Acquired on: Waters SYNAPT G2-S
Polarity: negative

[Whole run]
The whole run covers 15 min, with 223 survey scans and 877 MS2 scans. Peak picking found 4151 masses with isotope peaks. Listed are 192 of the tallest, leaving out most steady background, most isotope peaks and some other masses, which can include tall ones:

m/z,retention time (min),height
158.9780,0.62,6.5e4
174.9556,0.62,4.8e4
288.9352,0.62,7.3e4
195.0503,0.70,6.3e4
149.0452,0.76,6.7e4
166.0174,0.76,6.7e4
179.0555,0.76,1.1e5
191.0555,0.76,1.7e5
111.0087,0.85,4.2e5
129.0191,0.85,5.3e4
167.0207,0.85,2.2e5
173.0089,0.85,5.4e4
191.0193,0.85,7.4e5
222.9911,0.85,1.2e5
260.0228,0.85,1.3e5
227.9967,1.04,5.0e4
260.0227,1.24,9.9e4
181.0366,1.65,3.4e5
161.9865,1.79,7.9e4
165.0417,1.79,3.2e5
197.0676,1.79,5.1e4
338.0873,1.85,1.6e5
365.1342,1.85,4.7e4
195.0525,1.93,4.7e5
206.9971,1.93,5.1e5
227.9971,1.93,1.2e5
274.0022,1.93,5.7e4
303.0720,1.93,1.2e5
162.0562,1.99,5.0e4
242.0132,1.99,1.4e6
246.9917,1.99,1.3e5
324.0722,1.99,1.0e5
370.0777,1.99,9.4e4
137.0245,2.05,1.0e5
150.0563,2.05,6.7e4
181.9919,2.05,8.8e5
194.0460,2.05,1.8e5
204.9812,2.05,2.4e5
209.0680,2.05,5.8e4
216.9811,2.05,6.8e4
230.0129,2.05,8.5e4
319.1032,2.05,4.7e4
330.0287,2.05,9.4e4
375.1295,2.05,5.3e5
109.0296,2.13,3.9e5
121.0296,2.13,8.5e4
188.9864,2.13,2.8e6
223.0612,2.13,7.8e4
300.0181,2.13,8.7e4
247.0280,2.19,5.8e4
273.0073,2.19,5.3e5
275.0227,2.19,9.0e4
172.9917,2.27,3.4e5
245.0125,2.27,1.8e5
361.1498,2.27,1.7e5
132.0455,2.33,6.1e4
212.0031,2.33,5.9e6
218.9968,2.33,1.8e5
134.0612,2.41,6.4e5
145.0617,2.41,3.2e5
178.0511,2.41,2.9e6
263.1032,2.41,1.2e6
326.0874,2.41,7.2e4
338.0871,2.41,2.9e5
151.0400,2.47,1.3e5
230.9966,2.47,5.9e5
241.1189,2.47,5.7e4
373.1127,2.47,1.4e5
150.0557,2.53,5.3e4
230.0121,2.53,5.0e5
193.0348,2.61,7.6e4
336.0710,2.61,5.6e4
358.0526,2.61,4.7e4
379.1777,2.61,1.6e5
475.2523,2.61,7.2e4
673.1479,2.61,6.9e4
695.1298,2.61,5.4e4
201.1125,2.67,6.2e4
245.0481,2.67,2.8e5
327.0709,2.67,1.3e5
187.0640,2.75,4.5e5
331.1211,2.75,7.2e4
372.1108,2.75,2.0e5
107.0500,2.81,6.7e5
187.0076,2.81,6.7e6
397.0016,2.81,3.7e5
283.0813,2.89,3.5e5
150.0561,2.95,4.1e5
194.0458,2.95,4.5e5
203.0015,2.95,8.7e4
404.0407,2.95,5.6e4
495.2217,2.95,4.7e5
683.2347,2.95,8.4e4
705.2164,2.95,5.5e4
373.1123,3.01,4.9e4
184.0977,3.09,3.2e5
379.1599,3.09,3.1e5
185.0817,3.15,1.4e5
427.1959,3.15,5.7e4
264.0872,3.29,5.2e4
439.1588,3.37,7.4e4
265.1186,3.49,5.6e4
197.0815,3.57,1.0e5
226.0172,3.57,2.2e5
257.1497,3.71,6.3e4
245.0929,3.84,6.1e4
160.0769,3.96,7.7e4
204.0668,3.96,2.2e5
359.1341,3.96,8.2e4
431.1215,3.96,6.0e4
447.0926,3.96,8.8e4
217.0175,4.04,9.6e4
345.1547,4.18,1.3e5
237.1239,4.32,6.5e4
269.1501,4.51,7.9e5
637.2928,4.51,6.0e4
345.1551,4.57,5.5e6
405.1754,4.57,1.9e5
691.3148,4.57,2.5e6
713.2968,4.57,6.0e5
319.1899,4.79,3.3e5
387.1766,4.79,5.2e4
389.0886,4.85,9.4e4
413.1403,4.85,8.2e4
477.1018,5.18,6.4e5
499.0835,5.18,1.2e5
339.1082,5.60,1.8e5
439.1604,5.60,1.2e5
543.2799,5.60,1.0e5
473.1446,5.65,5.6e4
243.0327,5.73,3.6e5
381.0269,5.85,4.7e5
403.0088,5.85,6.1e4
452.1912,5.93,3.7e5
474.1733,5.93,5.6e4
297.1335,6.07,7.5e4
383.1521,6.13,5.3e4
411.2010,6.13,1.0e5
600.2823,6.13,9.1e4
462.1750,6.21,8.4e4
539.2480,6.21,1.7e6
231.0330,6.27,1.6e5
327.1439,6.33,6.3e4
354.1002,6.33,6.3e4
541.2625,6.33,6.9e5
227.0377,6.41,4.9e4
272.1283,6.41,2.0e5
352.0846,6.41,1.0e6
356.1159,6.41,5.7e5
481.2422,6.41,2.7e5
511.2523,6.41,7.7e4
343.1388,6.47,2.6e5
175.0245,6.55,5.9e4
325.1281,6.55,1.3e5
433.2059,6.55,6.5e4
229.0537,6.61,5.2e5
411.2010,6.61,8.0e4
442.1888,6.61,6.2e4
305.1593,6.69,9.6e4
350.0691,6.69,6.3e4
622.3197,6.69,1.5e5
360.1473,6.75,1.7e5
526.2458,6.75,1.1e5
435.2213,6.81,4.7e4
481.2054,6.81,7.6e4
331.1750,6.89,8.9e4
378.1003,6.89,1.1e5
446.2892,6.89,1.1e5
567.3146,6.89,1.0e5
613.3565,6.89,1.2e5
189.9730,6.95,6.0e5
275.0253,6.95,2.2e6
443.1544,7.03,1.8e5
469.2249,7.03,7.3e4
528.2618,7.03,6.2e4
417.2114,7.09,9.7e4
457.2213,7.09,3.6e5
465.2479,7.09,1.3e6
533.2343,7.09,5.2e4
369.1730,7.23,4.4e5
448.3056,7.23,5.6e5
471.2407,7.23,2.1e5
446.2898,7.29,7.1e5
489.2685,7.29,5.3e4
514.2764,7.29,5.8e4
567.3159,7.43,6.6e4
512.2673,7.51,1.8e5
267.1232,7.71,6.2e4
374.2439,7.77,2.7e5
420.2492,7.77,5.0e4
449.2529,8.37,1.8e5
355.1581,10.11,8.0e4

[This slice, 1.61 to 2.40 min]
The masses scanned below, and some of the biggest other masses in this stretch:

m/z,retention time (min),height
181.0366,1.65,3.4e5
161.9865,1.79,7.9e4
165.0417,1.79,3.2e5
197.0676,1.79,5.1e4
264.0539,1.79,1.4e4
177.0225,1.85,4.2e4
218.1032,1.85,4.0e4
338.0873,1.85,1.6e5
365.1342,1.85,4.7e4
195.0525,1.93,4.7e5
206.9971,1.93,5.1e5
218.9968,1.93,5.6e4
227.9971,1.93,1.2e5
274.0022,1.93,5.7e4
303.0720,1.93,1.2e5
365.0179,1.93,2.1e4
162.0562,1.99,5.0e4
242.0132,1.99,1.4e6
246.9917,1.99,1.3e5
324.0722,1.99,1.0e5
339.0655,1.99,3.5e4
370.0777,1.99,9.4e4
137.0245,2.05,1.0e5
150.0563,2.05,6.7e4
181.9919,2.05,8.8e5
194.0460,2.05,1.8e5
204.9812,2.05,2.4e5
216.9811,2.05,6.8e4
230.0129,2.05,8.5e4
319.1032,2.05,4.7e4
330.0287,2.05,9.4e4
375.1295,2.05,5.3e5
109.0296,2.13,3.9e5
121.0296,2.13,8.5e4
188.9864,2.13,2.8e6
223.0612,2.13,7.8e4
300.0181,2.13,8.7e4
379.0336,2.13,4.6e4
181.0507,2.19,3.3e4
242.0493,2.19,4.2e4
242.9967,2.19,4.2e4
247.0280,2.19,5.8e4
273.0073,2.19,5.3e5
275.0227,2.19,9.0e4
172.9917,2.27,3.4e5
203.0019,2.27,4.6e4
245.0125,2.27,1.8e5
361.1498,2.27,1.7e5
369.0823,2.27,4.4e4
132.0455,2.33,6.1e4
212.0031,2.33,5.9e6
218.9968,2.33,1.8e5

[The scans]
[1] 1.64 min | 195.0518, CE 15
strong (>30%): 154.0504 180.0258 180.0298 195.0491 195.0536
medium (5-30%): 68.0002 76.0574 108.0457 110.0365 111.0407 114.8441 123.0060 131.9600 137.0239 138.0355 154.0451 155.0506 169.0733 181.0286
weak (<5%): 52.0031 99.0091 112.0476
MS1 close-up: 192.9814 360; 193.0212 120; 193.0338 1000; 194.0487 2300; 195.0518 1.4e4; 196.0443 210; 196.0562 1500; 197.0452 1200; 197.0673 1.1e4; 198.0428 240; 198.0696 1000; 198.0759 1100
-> C7H7N4O3-; most likely C7H8N4O3 as [M-H]-. No structure assigned.
Candidates for C7H8N4O3 [M-H]-, with the chance of each:
Cn1c(=O)n(C)c2c(=O)[nH]c(=O)[nH]c21, p=0.22
1,7-dimethyluric acid, Cn1c(=O)[nH]c2[nH]c(=O)n(C)c2c1=O, p=0.19
6,8-dihydroxy-3,7-dimethylpurin-2-one, Cn1c(=O)[nH]c(=O)c2c1[nH]c(=O)n2C, p=0.12
1,9-dimethyluric acid, Cn1c(=O)[nH]c2c([nH]c(=O)n2C)c1=O, p=0.03
none of these, p=0.44

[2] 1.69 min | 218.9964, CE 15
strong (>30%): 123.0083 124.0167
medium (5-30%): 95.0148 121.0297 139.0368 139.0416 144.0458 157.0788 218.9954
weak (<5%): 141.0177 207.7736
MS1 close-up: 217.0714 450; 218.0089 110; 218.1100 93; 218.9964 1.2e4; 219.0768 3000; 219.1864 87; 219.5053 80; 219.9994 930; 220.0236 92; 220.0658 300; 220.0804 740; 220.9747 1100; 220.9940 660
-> C7H7O6S-; most likely C7H8O6S as [M-H]-. No structure assigned. Likely class: Organic sulfuric acids and derivatives. This scan alone may not settle the call.

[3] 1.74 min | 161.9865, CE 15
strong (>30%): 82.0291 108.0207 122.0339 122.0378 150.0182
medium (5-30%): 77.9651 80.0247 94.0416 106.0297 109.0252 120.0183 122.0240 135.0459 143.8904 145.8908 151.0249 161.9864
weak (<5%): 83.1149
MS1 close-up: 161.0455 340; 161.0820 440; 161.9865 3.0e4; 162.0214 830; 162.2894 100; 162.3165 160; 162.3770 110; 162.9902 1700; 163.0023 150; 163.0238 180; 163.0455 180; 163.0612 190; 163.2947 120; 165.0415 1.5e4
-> Losses from the precursor: SO3 to 82.0291. Best ion formula, uncertain: C4H4NO4S-. Much of the strong signal is not assigned to this ion.

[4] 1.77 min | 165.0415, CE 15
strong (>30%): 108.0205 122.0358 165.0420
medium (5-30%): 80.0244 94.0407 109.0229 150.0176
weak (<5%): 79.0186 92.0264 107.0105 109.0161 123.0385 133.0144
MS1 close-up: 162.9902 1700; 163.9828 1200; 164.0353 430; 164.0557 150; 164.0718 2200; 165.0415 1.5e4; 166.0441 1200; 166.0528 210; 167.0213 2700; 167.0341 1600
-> C6H5N4O2-; most likely C6H6N4O2 as [M-H]-. No structure assigned.
Candidates for C6H6N4O2 [M-H]-, with the chance of each:
3-Methylxanthine, Cn1c(=O)[nH]c(=O)c2[nH]cnc21, p=0.39
7-methylxanthine, Cn1cnc2nc(O)nc(O)c21, p=0.06
4-methyl-1H-pyrazolo[4,5-d]pyrimidine-5,7-dione, Cn1c(=O)[nH]c(=O)c2[nH]ncc21, p=0.06
3-methyl-7,9-dihydropurine-6,8-dione, Cn1cnc(=O)c2[nH]c(=O)[nH]c21, p=0.05
none of these, p=0.44

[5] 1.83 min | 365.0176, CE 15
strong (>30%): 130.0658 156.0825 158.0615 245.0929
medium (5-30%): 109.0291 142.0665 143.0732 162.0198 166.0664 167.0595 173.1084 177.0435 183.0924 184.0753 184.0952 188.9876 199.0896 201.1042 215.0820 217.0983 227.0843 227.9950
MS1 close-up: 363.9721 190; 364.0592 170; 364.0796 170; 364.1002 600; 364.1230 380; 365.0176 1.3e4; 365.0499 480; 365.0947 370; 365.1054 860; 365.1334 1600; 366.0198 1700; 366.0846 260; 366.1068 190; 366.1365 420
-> Losses from the precursor: C6H8O6 to 188.9876. Ion formula C12H13O11S-; adduct and structure open. This scan alone may not settle the call. Much of the strong signal is not assigned to this ion.

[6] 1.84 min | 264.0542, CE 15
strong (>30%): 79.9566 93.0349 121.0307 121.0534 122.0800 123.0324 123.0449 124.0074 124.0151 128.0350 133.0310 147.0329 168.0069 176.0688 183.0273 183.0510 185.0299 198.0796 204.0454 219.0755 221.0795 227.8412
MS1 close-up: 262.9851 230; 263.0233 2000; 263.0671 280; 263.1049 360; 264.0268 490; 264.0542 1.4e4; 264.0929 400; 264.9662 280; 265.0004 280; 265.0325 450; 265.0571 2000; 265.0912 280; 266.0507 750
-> Tentative formulas, best first: C9H14NO6S- 0.26.

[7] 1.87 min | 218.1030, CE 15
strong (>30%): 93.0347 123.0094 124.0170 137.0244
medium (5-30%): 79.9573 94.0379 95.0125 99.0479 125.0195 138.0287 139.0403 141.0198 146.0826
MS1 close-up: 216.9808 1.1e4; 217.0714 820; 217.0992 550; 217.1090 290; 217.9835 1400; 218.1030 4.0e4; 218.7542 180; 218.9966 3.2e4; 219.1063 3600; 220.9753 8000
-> Likely pantothenic acid, CC(C)(CO)C(O)C(=O)NCCC(=O)O (C9H17NO5, [M-H]-).
Candidates for C9H17NO5 [M-H]-, with the chance of each:
pantothenic acid, CC(C)(CO)C(O)C(=O)NCCC(=O)O, p=0.72
none of these, p=0.28

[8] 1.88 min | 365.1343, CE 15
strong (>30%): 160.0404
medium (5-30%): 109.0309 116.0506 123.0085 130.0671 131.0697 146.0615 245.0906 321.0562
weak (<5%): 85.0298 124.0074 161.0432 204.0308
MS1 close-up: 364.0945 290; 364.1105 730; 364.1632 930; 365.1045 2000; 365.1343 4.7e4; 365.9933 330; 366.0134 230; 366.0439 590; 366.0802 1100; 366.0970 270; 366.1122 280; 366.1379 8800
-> [M-H]- of C17H22N2O7; probably Tryptophan 2-C-mannoside, NC(Cc1c(C2OC(CO)C(O)C(O)C2O)[nH]c2ccccc12)C(=O)O or a near isomer. This scan alone may not settle the call.
Candidates for C17H22N2O7 [M-H]-, with the chance of each:
Tryptophan 2-C-mannoside, NC(Cc1c(C2OC(CO)C(O)C(O)C2O)[nH]c2ccccc12)C(=O)O, p=0.07
O=C(O)C1Cc2c([nH]c3ccccc23)C(C(O)C(O)C(O)C(O)CO)N1, p=0.04
none of these, p=0.89

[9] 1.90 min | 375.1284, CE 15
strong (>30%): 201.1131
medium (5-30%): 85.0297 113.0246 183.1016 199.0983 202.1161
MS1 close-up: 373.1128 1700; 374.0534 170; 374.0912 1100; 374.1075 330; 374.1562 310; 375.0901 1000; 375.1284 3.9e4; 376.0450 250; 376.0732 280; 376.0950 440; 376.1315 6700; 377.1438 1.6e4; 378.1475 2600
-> Best ion formula, uncertain: C16H23O10-. This scan alone may not settle the call.
Candidates for C16H24O10 [M-H]-, with the chance of each:
CCC(C)(C)C(=O)OCCCC(=O)OC(CC(=O)O)(CC(=O)O)C(=O)O, p=0.11
none of these, p=0.89

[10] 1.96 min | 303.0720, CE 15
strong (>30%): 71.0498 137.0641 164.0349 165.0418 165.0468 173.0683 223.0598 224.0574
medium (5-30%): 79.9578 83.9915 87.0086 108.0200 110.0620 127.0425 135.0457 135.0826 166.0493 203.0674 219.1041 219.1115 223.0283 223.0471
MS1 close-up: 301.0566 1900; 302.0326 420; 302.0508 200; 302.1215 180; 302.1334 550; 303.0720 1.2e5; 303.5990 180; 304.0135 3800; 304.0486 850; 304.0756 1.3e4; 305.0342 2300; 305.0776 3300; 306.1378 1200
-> Best ion formula, uncertain: C12H15O9-. This scan alone may not settle the call. Much of the strong signal is not assigned to this ion.

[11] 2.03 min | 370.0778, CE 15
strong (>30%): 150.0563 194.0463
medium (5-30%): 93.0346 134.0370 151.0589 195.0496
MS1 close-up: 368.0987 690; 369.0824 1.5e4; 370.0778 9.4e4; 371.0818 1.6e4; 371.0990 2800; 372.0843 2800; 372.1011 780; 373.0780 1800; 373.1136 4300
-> Ion formula C15H16NO10-; adduct and structure open. Likely class: Carboxylic acids and derivatives.

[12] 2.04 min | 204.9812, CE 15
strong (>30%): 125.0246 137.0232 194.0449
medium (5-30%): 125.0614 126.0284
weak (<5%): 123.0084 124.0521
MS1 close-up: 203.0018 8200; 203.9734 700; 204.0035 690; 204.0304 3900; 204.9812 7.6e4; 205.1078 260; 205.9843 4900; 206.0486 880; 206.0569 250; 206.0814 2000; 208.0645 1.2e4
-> Losses from the precursor: SO3 to 125.0246. C6H5O6S-; most likely C6H6O6S as [M-H]-. No structure assigned. This scan alone may not settle the call.
Candidates for C6H6O6S [M-H]-, with the chance of each:
Pyrogallol-2-O-sulfate, O=S(=O)(O)Oc1c(O)cccc1O, p=0.06
4-hydroxycatechol sulfate, O=S(=O)(O)Oc1cc(O)ccc1O, p=0.06
Pyrogallol-1-O-sulphate, O=S(=O)(O)Oc1cccc(O)c1O, p=0.04
(3,4-dihydroxyphenyl) hydrogen sulfate, O=S(=O)(O)Oc1ccc(O)c(O)c1 (in silico), p=0.03
none of these, p=0.81

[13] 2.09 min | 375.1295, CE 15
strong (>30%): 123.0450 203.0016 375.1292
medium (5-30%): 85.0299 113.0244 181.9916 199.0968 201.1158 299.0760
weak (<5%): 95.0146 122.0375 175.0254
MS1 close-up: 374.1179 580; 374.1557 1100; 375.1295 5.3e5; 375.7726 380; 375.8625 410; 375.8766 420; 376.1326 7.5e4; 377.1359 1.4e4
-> Best ion formula, uncertain: C16H23O10-.

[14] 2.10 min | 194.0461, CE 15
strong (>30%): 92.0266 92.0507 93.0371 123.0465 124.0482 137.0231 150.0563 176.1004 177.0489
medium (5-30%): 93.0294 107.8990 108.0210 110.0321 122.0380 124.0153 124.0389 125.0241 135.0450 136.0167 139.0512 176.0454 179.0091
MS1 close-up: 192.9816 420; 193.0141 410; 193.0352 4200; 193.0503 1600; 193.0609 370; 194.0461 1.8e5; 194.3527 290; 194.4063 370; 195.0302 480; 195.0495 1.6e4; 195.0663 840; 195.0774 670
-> Comes out with scan 11, which has this ion among its fragments, so it may be a piece broken off in the ion source. Without that clue: Losses from the precursor: CO2 to 150.0563. C9H8NO4-; most likely C9H9NO4 as [M-H]-. No structure assigned.

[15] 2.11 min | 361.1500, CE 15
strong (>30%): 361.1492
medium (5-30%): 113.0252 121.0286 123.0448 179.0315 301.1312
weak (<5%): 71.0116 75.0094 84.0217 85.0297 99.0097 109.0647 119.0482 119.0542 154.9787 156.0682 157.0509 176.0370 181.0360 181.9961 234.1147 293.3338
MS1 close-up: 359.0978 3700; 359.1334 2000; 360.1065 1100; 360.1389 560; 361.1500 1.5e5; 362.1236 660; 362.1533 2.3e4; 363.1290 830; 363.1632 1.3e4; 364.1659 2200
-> Losses from the precursor: C2H4O2 to 301.1312. Best ion formula, uncertain: C16H25O9-.

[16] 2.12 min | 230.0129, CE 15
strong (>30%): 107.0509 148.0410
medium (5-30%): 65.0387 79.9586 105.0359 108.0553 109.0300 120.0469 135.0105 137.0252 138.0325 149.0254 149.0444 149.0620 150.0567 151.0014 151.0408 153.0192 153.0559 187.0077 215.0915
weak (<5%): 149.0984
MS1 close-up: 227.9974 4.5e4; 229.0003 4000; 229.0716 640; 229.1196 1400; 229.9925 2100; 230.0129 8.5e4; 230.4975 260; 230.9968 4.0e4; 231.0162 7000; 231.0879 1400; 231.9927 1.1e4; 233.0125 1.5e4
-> C8H8NO5S-; most likely C8H9NO5S as [M-H]-. No structure assigned.
Candidates for C8H9NO5S [M-H]-, with the chance of each:
Benzeneacetamide-4-O-sulphate, NC(=O)Cc1ccc(OS(=O)(=O)O)cc1, p=0.19
Paracetamol sulfate, CC(=O)Nc1ccc(OS(=O)(=O)O)cc1, p=0.03
none of these, p=0.78

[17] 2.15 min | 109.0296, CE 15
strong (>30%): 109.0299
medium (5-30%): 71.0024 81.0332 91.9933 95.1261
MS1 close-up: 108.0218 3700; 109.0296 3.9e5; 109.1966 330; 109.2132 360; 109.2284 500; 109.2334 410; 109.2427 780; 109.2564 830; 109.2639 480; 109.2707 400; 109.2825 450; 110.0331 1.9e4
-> Best ion formula, uncertain: C6H5O2-. This scan alone may not settle the call.

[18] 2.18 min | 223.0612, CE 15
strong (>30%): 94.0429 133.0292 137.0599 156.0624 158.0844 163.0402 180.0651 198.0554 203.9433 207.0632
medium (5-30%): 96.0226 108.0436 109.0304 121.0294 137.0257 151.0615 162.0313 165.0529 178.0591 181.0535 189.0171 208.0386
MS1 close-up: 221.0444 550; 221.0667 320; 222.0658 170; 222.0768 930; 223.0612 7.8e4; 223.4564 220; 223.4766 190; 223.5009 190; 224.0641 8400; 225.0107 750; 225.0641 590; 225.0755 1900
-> Losses from the precursor: C2H4O2 to 163.0402, C3H2O3 to 137.0599. Best ion formula, uncertain: C11H11O5-. Much of the strong signal is not assigned to this ion.

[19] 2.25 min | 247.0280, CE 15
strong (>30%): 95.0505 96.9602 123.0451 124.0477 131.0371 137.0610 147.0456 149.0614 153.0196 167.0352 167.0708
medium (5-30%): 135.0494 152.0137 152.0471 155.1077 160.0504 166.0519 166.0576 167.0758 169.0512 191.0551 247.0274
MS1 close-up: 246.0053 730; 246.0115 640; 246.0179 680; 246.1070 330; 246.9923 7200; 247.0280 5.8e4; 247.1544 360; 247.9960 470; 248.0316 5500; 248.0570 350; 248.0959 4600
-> Losses from the precursor: SO3 to 167.0708. Best ion formula, uncertain: C9H11O6S-.

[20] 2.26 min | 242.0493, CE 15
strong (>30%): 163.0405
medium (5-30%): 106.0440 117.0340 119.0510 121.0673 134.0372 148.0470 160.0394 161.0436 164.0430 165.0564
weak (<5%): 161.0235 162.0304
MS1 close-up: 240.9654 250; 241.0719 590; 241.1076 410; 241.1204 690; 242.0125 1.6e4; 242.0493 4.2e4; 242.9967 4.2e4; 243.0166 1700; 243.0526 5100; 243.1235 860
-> [M-H]- of C10H13NO4S; best candidate, uncertain: phenylacetyltaurine, O=C(Cc1ccccc1)NCCS(=O)(=O)O. Likely class: Benzene and substituted derivatives. This scan alone may not settle the call.
Candidates for C10H13NO4S [M-H]-, with the chance of each:
phenylacetyltaurine, O=C(Cc1ccccc1)NCCS(=O)(=O)O, p=0.69
none of these, p=0.31

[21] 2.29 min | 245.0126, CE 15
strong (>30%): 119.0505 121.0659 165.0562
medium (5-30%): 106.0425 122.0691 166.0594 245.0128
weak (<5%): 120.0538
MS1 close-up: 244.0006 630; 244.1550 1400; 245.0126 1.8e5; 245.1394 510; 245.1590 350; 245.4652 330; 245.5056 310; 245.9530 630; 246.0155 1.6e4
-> 3-(3-Hydroxyphenyl)propionic acid sulfate, C9H10O6S, [M-H]-, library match (level 2). SMILES O=C(O)CCc1cccc(OS(=O)(=O)O)c1

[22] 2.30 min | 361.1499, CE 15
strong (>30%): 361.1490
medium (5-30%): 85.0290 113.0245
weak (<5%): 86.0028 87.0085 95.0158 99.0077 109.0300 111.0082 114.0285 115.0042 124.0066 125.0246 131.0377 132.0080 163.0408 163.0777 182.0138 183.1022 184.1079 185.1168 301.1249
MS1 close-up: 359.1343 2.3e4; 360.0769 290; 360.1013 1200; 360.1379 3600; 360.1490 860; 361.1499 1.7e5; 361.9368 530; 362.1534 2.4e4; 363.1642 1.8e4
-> Losses from the precursor: C6H8O6 to 185.1168. Best ion formula, uncertain: C16H25O9-.

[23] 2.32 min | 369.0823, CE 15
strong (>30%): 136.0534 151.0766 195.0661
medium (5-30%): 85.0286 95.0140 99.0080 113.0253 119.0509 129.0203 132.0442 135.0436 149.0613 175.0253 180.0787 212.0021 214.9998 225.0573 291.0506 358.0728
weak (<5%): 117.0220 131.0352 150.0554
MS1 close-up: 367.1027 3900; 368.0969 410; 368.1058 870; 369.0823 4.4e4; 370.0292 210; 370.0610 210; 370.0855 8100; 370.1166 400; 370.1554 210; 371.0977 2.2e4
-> Best ion formula, uncertain: C16H17O10-.

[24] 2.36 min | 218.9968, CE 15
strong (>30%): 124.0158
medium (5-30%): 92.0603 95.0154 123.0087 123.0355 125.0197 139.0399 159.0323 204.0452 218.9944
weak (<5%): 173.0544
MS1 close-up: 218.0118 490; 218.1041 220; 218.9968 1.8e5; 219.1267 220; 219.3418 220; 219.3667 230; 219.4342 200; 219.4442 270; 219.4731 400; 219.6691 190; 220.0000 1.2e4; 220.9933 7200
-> Losses from the precursor: SO3 to 139.0399. C7H7O6S-; most likely C7H8O6S as [M-H]-. No structure assigned. Likely class: Organic sulfuric acids and derivatives. This scan alone may not settle the call.
Candidates for C7H8O6S [M-H]-, with the chance of each:
Methylpyrogallol sulfate 1, COc1cccc(O)c1OS(=O)(=O)O, p=0.08
Methylpyrogallol sulfate 2, COc1cccc(OS(=O)(=O)O)c1O, p=0.06
2-methylpyrogallol sulfate, COc1c(O)cccc1OS(=O)(=O)O, p=0.03
none of these, p=0.83

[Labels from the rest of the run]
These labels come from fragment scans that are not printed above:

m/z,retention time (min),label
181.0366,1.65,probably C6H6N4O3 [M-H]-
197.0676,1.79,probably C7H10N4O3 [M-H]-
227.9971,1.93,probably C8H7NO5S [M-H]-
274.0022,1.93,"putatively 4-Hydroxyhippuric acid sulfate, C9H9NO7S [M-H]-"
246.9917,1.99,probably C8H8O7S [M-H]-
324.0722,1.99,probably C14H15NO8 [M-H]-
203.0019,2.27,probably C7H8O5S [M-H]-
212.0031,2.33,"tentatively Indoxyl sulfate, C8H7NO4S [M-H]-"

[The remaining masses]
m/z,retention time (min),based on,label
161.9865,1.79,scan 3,tentatively C4H4NO4S- (the spectrum may be mixed)
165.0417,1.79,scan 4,probably C6H6N4O2 [M-H]-
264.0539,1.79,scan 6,not assigned
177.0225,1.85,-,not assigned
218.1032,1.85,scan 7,"likely pantothenic acid, C9H17NO5 [M-H]-"
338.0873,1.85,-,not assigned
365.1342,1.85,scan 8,"likely Tryptophan 2-C-mannoside or an isomer, C17H22N2O7 [M-H]-"
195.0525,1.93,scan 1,probably C7H8N4O3 [M-H]-
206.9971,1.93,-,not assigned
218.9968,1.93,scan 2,probably C7H8O6S [M-H]-
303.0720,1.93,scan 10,tentatively C12H15O9- (the spectrum may be mixed)
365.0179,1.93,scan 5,probably C12H13O11S- (the spectrum may be mixed)
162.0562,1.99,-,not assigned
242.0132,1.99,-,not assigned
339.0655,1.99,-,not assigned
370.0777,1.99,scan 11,C15H16NO10-
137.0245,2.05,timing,probably an in-source fragment of the molecule that gives 230.0129 (C8H9NO5S)
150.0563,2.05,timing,probably an in-source fragment of the molecule that gives 194.0460 (C9H9NO4)
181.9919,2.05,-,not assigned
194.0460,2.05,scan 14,probably C9H9NO4 [M-H]-
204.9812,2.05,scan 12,probably C6H6O6S [M-H]-
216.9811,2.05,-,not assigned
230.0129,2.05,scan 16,probably C8H9NO5S [M-H]-
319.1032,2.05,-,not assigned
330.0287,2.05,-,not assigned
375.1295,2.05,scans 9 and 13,tentatively C16H23O10-
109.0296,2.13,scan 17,tentatively C6H5O2-
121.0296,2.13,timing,probably an in-source fragment of the molecule that gives 223.0612 (tentatively C11H11O5-)
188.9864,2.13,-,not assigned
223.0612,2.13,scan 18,tentatively C11H11O5- (the spectrum may be mixed)
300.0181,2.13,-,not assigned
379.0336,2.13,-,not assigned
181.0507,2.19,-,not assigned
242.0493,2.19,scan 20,"tentatively phenylacetyltaurine, C10H13NO4S [M-H]-"
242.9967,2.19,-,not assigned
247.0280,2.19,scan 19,tentatively C9H11O6S-
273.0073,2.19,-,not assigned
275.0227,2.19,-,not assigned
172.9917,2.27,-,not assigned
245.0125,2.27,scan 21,"putatively 3-(3-Hydroxyphenyl)propionic acid sulfate, C9H10O6S [M-H]-"
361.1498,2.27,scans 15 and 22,tentatively C16H25O9-
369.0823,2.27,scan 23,tentatively C16H17O10-
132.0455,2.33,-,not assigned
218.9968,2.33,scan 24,probably C7H8O6S [M-H]-

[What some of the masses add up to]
- At 2.05 min, 2 masses probably come from one molecule, C9H9NO4: 194.0460 [M-H]- and 150.0563 fragment.
- At 2.05 min, 2 masses probably come from one molecule, C8H9NO5S: 230.0129 [M-H]- and 137.0245 fragment.